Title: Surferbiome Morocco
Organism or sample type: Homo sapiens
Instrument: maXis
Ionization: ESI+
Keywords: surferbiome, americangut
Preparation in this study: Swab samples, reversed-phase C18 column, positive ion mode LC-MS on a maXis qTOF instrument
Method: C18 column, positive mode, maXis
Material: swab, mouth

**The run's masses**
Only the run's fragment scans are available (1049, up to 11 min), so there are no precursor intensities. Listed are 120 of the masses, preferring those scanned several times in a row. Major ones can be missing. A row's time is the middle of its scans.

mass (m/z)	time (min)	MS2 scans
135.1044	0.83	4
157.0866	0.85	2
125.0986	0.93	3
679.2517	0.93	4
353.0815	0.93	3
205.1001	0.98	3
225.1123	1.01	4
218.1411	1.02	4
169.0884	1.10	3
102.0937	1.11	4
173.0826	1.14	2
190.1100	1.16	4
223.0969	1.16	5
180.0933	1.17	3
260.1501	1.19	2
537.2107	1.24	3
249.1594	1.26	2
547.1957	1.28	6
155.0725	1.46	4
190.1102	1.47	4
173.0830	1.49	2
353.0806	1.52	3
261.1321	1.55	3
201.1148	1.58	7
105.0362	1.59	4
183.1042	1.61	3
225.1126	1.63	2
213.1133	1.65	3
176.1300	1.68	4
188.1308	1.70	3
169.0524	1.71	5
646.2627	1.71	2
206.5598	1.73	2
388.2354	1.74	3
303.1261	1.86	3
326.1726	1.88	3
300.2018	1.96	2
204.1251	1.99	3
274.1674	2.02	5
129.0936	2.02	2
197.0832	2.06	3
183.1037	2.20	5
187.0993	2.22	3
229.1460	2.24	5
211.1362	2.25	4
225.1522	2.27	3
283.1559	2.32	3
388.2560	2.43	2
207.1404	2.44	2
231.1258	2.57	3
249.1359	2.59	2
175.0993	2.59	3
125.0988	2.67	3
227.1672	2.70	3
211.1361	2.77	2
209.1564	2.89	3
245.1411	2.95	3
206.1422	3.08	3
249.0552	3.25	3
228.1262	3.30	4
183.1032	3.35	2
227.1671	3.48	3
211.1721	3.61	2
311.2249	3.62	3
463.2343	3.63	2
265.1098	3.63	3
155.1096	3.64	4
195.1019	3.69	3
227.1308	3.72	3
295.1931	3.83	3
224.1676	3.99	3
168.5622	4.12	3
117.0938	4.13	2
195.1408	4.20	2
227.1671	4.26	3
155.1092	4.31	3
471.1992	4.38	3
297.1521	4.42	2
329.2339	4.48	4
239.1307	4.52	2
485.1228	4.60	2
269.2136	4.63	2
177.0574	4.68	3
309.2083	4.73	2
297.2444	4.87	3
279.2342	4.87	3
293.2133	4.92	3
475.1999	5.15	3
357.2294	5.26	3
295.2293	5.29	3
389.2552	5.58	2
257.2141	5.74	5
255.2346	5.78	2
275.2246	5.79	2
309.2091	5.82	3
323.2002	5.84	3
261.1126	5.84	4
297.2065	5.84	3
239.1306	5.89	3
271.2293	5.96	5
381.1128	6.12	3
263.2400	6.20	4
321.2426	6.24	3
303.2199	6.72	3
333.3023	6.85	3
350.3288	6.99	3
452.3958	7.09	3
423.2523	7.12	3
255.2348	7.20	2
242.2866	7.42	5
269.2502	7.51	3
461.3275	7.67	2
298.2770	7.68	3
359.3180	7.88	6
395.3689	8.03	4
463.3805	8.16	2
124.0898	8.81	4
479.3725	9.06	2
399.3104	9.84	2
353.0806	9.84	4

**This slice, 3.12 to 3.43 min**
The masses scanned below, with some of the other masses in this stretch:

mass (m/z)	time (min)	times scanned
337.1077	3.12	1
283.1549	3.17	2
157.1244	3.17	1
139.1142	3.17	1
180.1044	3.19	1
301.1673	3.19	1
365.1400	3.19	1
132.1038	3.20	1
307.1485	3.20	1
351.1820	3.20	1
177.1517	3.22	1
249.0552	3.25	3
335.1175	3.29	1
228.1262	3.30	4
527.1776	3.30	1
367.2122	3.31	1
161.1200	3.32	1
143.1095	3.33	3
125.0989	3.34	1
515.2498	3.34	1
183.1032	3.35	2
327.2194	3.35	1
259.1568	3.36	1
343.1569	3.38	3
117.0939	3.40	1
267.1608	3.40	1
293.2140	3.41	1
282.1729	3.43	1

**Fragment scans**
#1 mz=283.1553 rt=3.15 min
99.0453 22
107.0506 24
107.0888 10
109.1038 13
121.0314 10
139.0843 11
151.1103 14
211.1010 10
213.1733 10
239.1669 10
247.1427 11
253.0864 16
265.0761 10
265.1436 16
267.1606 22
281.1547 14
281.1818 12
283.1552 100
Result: Ion formula probably C15H23O5+.

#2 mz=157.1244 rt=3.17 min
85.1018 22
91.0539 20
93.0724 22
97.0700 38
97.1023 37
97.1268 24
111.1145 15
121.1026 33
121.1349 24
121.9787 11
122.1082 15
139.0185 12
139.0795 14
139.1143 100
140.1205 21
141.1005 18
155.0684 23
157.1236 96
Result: Ion C9H17O2+, likely [M+H]+ of C9H16O2; structure open. Estimated probability 0.80.
Structure candidates for C9H16O2 [M+H]+, most likely first:
Delta-nonalactone, CCCCC1CCCC(=O)O1 (0.17)
3-Hexenyl propanoate, CCC=CCCOC(=O)CC (0.05)
3-Methylenehexyl acetate, C=C(CCC)CCOC(C)=O (0.04)
-Nonanolactone, CCCCCC1CCC(=O)O1 (0.03)
not listed (0.71)
Peaks:
85.1018: C6H13+
91.0539: C7H7+
93.0724: C7H9+
97.1023: C7H13+
121.1026: C9H13+
139.1143: C9H15O+
157.1236: C9H17O2+ precursor

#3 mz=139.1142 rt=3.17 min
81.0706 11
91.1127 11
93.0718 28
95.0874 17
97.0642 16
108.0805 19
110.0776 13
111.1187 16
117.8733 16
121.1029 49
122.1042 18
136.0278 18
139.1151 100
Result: Elutes with scan 2, and together they fit one molecule, C9H16O2, as [M+H]+ there and [M+H-H2O]+ here. Going by this scan only: Losses from the precursor: H2O to 121.1029, CO to 111.1187, C2H6O to 93.0718. Fragments with one fitting formula: 121.1029 C9H13+, 111.1187 C8H15+, 95.0874 C7H11+, 93.0718 C7H9+.

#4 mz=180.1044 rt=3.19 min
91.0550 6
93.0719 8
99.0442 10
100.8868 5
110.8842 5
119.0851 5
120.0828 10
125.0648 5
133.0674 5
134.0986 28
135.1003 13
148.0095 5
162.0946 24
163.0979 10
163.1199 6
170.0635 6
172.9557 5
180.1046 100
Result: Ion C10H14NO2+, likely [M+H]+ of C10H13NO2; structure open.

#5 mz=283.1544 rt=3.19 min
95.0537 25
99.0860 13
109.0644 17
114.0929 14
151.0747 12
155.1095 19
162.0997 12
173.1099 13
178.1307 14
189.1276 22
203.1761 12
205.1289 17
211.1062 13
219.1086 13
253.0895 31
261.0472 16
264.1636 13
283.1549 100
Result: Ion formula probably C15H23O5+. A better scan would help confirm this. Some main peaks are unassigned, so the spectrum may be mixed.

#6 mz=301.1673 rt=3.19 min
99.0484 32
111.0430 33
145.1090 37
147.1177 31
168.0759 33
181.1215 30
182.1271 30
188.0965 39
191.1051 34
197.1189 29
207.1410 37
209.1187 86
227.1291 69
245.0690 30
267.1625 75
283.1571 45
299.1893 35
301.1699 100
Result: Losses from the precursor: H2O to 283.1571. Tentative formulas, best first: C16H21N4O2+ 0.36.

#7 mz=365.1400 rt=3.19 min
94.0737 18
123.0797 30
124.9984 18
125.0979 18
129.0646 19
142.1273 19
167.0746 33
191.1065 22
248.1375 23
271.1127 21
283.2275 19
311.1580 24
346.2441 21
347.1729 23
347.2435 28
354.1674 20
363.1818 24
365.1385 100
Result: Ion formula probably C20H22NaO5+. Another ion of the same compound would help confirm this. Some main peaks are unassigned, so the spectrum may be mixed.

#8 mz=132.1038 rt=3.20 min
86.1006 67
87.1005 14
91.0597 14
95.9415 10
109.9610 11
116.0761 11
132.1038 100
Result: Ion formula C6H14NO2+; adduct and structure open. A better scan would help confirm this.

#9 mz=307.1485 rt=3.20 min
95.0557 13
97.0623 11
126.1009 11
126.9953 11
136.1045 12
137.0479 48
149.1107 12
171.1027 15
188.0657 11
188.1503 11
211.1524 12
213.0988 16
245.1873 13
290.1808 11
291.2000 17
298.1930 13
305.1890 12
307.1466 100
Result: No annotation.

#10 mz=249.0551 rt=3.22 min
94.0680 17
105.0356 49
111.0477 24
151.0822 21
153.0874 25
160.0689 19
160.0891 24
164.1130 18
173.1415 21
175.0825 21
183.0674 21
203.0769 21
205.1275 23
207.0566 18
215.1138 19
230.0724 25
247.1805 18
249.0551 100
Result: Ion formula probably C11H14KO4+. Another ion of the same compound would help confirm this. Some main peaks are unassigned, so the spectrum may be mixed.

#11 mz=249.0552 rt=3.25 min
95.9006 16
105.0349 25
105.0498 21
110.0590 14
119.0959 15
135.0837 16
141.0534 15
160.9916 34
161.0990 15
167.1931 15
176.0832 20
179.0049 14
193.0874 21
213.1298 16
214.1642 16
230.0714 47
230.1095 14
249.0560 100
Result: Ion formula probably C11H14KO4+. Another ion of the same compound would help confirm this. Some main peaks are unassigned, so the spectrum may be mixed.

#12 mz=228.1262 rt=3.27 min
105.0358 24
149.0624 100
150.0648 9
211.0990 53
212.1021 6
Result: Likely 2-(2-Hydroxyethoxy)ethyl benzoate, O=C(OCCOCCO)c1ccccc1 (C11H14O4, [M+NH4]+). Estimated probability 0.80. Likely class: Benzene and substituted derivatives.
Structure candidates for C11H14O4 [M+NH4]+, most likely first:
2-(2-Hydroxyethoxy)ethyl benzoate, O=C(OCCOCCO)c1ccccc1 (0.80)
not listed (0.20)
Peaks:
105.0358: C7H5O+ benzoyl
149.0624: C9H9O2+ (piece *CCOC(=O)c1ccccc1)
211.0990: C11H15O4+

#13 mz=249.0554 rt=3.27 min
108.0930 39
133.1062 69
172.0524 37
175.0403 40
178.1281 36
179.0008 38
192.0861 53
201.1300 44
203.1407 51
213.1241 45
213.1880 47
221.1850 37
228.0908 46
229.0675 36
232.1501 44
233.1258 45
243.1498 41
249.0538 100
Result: Appears at about the same time as scan 12, and the two masses fit one molecule, C11H14O4, as [M+NH4]+ there and [M+K]+ here. The ion is then C11H14KO4+.

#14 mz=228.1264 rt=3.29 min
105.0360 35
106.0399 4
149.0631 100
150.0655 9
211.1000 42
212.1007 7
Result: Ion formula C11H18NO4+; adduct and structure open. A better scan would help confirm this. Some main peaks are unassigned, so the spectrum may be mixed.

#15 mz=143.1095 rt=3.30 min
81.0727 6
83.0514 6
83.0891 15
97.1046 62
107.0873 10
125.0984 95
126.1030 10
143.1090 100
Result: Losses from the precursor: H2O to 125.0984, 2 H2O to 107.0873, CH2O2 to 97.1046, C2H4O2 to 83.0891. Fragments with one fitting formula: 83.0514 C5H7O+.

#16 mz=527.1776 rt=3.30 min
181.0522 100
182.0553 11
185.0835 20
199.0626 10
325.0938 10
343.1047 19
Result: [M+H]+ of C24H30O13; a weak lead is COc1cc(C(=O)OCC2OC(Oc3cc(OC)c(OC)c(OC)c3)C(O)C(O)C2O)cc(OC)c1O or something close to it. Estimated probability 0.53.
Structure candidates for C24H30O13 [M+H]+, most likely first:
COc1cc(C(=O)OCC2OC(Oc3cc(OC)c(OC)c(OC)c3)C(O)C(O)C2O)cc(OC)c1O (0.12)
COc1cc(OC)c(OC2OC(COC(=O)c3cc(OC)c(O)c(OC)c3)C(O)C(O)C2O)c(OC)c1 (in silico) (0.04)
not listed (0.84)
Peaks:
181.0522: C9H9O4+
185.0835: C9H13O4+
199.0626: C9H11O5+
325.0938: C15H17O8+
343.1047: C15H19O9+

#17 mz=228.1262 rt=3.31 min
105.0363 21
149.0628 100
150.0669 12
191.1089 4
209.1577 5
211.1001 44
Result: Ion formula C11H18NO4+; adduct and structure open. A better scan would help confirm this. Some main peaks are unassigned, so the spectrum may be mixed.

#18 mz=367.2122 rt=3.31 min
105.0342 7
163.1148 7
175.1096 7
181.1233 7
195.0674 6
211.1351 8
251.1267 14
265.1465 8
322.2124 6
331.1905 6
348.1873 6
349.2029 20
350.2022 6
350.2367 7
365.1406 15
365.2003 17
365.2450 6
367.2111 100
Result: Ion formula probably C18H32NaO6+. Another ion of the same compound would help confirm this. Estimated probability 0.62.
Peaks:
105.0342: C7H5O+
163.1148: C11H15O+
175.1096: C10H16NaO+
195.0674: C10H11O4+
211.1351: C12H19O3+
251.1267: C12H20NaO4+
265.1465: C15H21O4+
349.2029: C18H30NaO5+
367.2111: C18H32NaO6+ precursor

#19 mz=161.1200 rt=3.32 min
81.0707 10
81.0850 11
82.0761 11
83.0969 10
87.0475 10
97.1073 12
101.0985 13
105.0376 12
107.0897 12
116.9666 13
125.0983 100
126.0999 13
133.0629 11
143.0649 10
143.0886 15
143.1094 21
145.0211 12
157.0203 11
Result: Ion formula probably C8H17O3+. Another ion of the same compound would help confirm this.

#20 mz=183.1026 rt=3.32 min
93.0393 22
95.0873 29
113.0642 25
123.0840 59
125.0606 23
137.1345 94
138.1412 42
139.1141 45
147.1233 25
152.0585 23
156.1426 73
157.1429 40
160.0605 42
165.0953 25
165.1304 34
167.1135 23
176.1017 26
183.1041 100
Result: Ion formula probably C10H15O3+. Some main peaks are unassigned, so the spectrum may be mixed.

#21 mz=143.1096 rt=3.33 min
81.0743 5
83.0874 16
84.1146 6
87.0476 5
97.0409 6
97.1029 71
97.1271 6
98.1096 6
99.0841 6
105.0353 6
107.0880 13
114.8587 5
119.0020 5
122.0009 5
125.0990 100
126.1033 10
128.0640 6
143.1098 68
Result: Losses from the precursor: H2O to 125.0990, 2 H2O to 107.0880, CH2O2 to 97.1029, C2H4O2 to 83.0874. Fragments with one fitting formula: 97.1029 C7H13+, 83.0874 C6H11+.

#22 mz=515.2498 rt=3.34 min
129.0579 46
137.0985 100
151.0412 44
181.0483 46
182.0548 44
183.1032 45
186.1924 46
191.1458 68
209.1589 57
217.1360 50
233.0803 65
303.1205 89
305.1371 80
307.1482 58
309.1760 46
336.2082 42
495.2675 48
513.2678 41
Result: Ion formula probably C25H39O11+. A better scan would help confirm this.

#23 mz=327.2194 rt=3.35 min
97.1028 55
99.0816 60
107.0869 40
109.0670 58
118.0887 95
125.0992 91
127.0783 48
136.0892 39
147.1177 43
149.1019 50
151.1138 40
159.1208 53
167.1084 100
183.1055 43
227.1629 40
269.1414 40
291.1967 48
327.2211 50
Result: Ion formula probably C18H31O5+.

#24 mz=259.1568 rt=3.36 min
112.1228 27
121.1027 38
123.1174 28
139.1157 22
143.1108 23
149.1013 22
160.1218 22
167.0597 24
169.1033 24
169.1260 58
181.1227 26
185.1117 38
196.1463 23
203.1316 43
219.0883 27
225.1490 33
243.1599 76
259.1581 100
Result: Fragments with one fitting formula: 121.1027 C9H13+.

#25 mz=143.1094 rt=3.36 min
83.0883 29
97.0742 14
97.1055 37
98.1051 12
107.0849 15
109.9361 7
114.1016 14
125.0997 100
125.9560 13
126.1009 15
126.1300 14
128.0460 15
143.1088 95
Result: Losses from the precursor: H2O to 125.0997, C2H4O2 to 83.0883.

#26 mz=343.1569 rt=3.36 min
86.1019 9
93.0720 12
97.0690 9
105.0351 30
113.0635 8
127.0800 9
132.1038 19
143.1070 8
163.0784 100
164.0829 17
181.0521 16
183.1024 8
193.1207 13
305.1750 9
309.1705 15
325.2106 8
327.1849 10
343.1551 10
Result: Likely Di(propylene glycol) dibenzoate, CC(COCC(C)OC(=O)c1ccccc1)OC(=O)c1ccccc1 or a close isomer (C20H22O5, [M+H]+). Estimated probability 0.74.
Structure candidates for C20H22O5 [M+H]+, most likely first:
Di(propylene glycol) dibenzoate, CC(COCC(C)OC(=O)c1ccccc1)OC(=O)c1ccccc1 (0.43)
3-(3-benzoyloxypropoxy)propyl benzoate, O=C(OCCCOCCCOC(=O)c1ccccc1)c1ccccc1 (0.07)
2-(2-benzoyloxypropoxy)propyl benzoate, CC(COC(=O)c1ccccc1)OCC(C)OC(=O)c1ccccc1 (0.07)
not listed (0.43)
Peaks:
93.0720: C7H9+
105.0351: C7H5O+
143.1070: C8H15O2+
163.0784: C10H11O2+
181.0521: C9H9O4+
183.1024: C10H15O3+
343.1551: C20H23O5+ precursor

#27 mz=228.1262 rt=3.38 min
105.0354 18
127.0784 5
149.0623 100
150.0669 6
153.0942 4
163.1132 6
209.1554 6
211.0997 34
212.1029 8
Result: Likely 2-(2-Hydroxyethoxy)ethyl benzoate, O=C(OCCOCCO)c1ccccc1 (C11H14O4, [M+NH4]+). Estimated probability 0.73.
Structure candidates for C11H14O4 [M+NH4]+, most likely first:
2-(2-Hydroxyethoxy)ethyl benzoate, O=C(OCCOCCO)c1ccccc1 (0.73)
not listed (0.27)
Peaks:
105.0354: C7H5O+ benzoyl
149.0623: C9H9O2+ (piece *CCOC(=O)c1ccccc1)
211.0997: C11H15O4+

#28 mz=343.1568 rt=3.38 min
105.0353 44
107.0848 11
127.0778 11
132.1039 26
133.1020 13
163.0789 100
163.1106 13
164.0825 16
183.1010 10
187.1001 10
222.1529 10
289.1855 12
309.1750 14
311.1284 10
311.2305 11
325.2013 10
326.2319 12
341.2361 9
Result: Ion formula C20H23O5+; adduct and structure open. Some main peaks are unassigned, so the spectrum may be mixed.

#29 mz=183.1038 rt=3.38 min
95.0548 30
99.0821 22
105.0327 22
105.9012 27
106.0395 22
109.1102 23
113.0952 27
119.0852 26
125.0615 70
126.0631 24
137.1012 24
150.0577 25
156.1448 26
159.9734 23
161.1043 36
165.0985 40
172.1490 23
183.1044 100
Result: Ion formula probably C10H15O3+. Some main peaks are unassigned, so the spectrum may be mixed.

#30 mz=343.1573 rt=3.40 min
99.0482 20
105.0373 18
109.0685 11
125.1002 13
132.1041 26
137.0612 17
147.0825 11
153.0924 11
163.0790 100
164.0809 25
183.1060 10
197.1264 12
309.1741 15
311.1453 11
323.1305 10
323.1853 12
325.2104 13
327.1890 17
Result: Ion formula probably C20H23O5+. A better scan would help confirm this. Some main peaks are unassigned, so the spectrum may be mixed.

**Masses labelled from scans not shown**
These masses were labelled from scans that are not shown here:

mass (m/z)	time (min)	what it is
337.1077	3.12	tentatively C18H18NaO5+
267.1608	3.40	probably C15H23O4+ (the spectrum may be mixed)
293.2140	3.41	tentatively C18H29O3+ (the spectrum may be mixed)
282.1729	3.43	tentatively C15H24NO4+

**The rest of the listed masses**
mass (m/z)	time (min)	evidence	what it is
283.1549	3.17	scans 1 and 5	tentatively C15H23O5+
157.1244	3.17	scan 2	probably C9H16O2 [M+H]+
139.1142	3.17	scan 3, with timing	probably [M+H-H2O]+ of the molecule that gives 157.1244 (C9H16O2)
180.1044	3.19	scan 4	probably C10H13NO2 [M+H]+
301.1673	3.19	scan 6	not assigned
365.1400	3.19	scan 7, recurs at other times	tentatively C20H22NaO5+ (the spectrum may be mixed) (perhaps background, or a peak's tail)
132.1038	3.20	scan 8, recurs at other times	probably C6H14NO2+ (perhaps background, or a peak's tail)
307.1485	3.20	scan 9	not assigned
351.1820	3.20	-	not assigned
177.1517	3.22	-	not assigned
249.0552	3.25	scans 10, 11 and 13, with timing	probably [M+K]+ of the molecule that gives 228.1262 (likely 2-(2-Hydroxyethoxy)ethyl benzoate), usually a lab contaminant
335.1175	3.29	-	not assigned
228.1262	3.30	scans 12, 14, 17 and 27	likely 2-(2-Hydroxyethoxy)ethyl benzoate, C11H14O4 [M+NH4]+, usually a lab contaminant
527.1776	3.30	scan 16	tentatively COc1cc(C(=O)OCC2OC(Oc3cc(OC)c(OC)c(OC)c3)C(O)C(O)C2O)cc(OC)c1O or an isomer, C24H30O13 [M+H]+
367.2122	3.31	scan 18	tentatively C18H32NaO6+
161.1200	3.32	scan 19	tentatively C8H17O3+
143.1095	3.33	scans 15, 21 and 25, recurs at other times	not assigned (perhaps background, or a peak's tail)
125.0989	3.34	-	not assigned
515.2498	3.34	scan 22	tentatively C25H39O11+
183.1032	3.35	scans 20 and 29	tentatively C10H15O3+ (the spectrum may be mixed)
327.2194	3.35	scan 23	tentatively C18H31O5+
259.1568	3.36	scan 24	not assigned
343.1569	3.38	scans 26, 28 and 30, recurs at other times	likely Di(propylene glycol) dibenzoate or an isomer, C20H22O5 [M+H]+, usually a lab contaminant (perhaps background, or a peak's tail)
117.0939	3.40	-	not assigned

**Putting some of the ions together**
- At 3.17 min, 2 masses probably come from one molecule, C9H16O2: 157.1244 [M+H]+ and 139.1142 [M+H-H2O]+.
- At 3.30 min, 2 masses probably come from one molecule, likely 2-(2-Hydroxyethoxy)ethyl benzoate (C11H14O4), usually a lab contaminant: 228.1262 [M+NH4]+ and 249.0552 [M+K]+.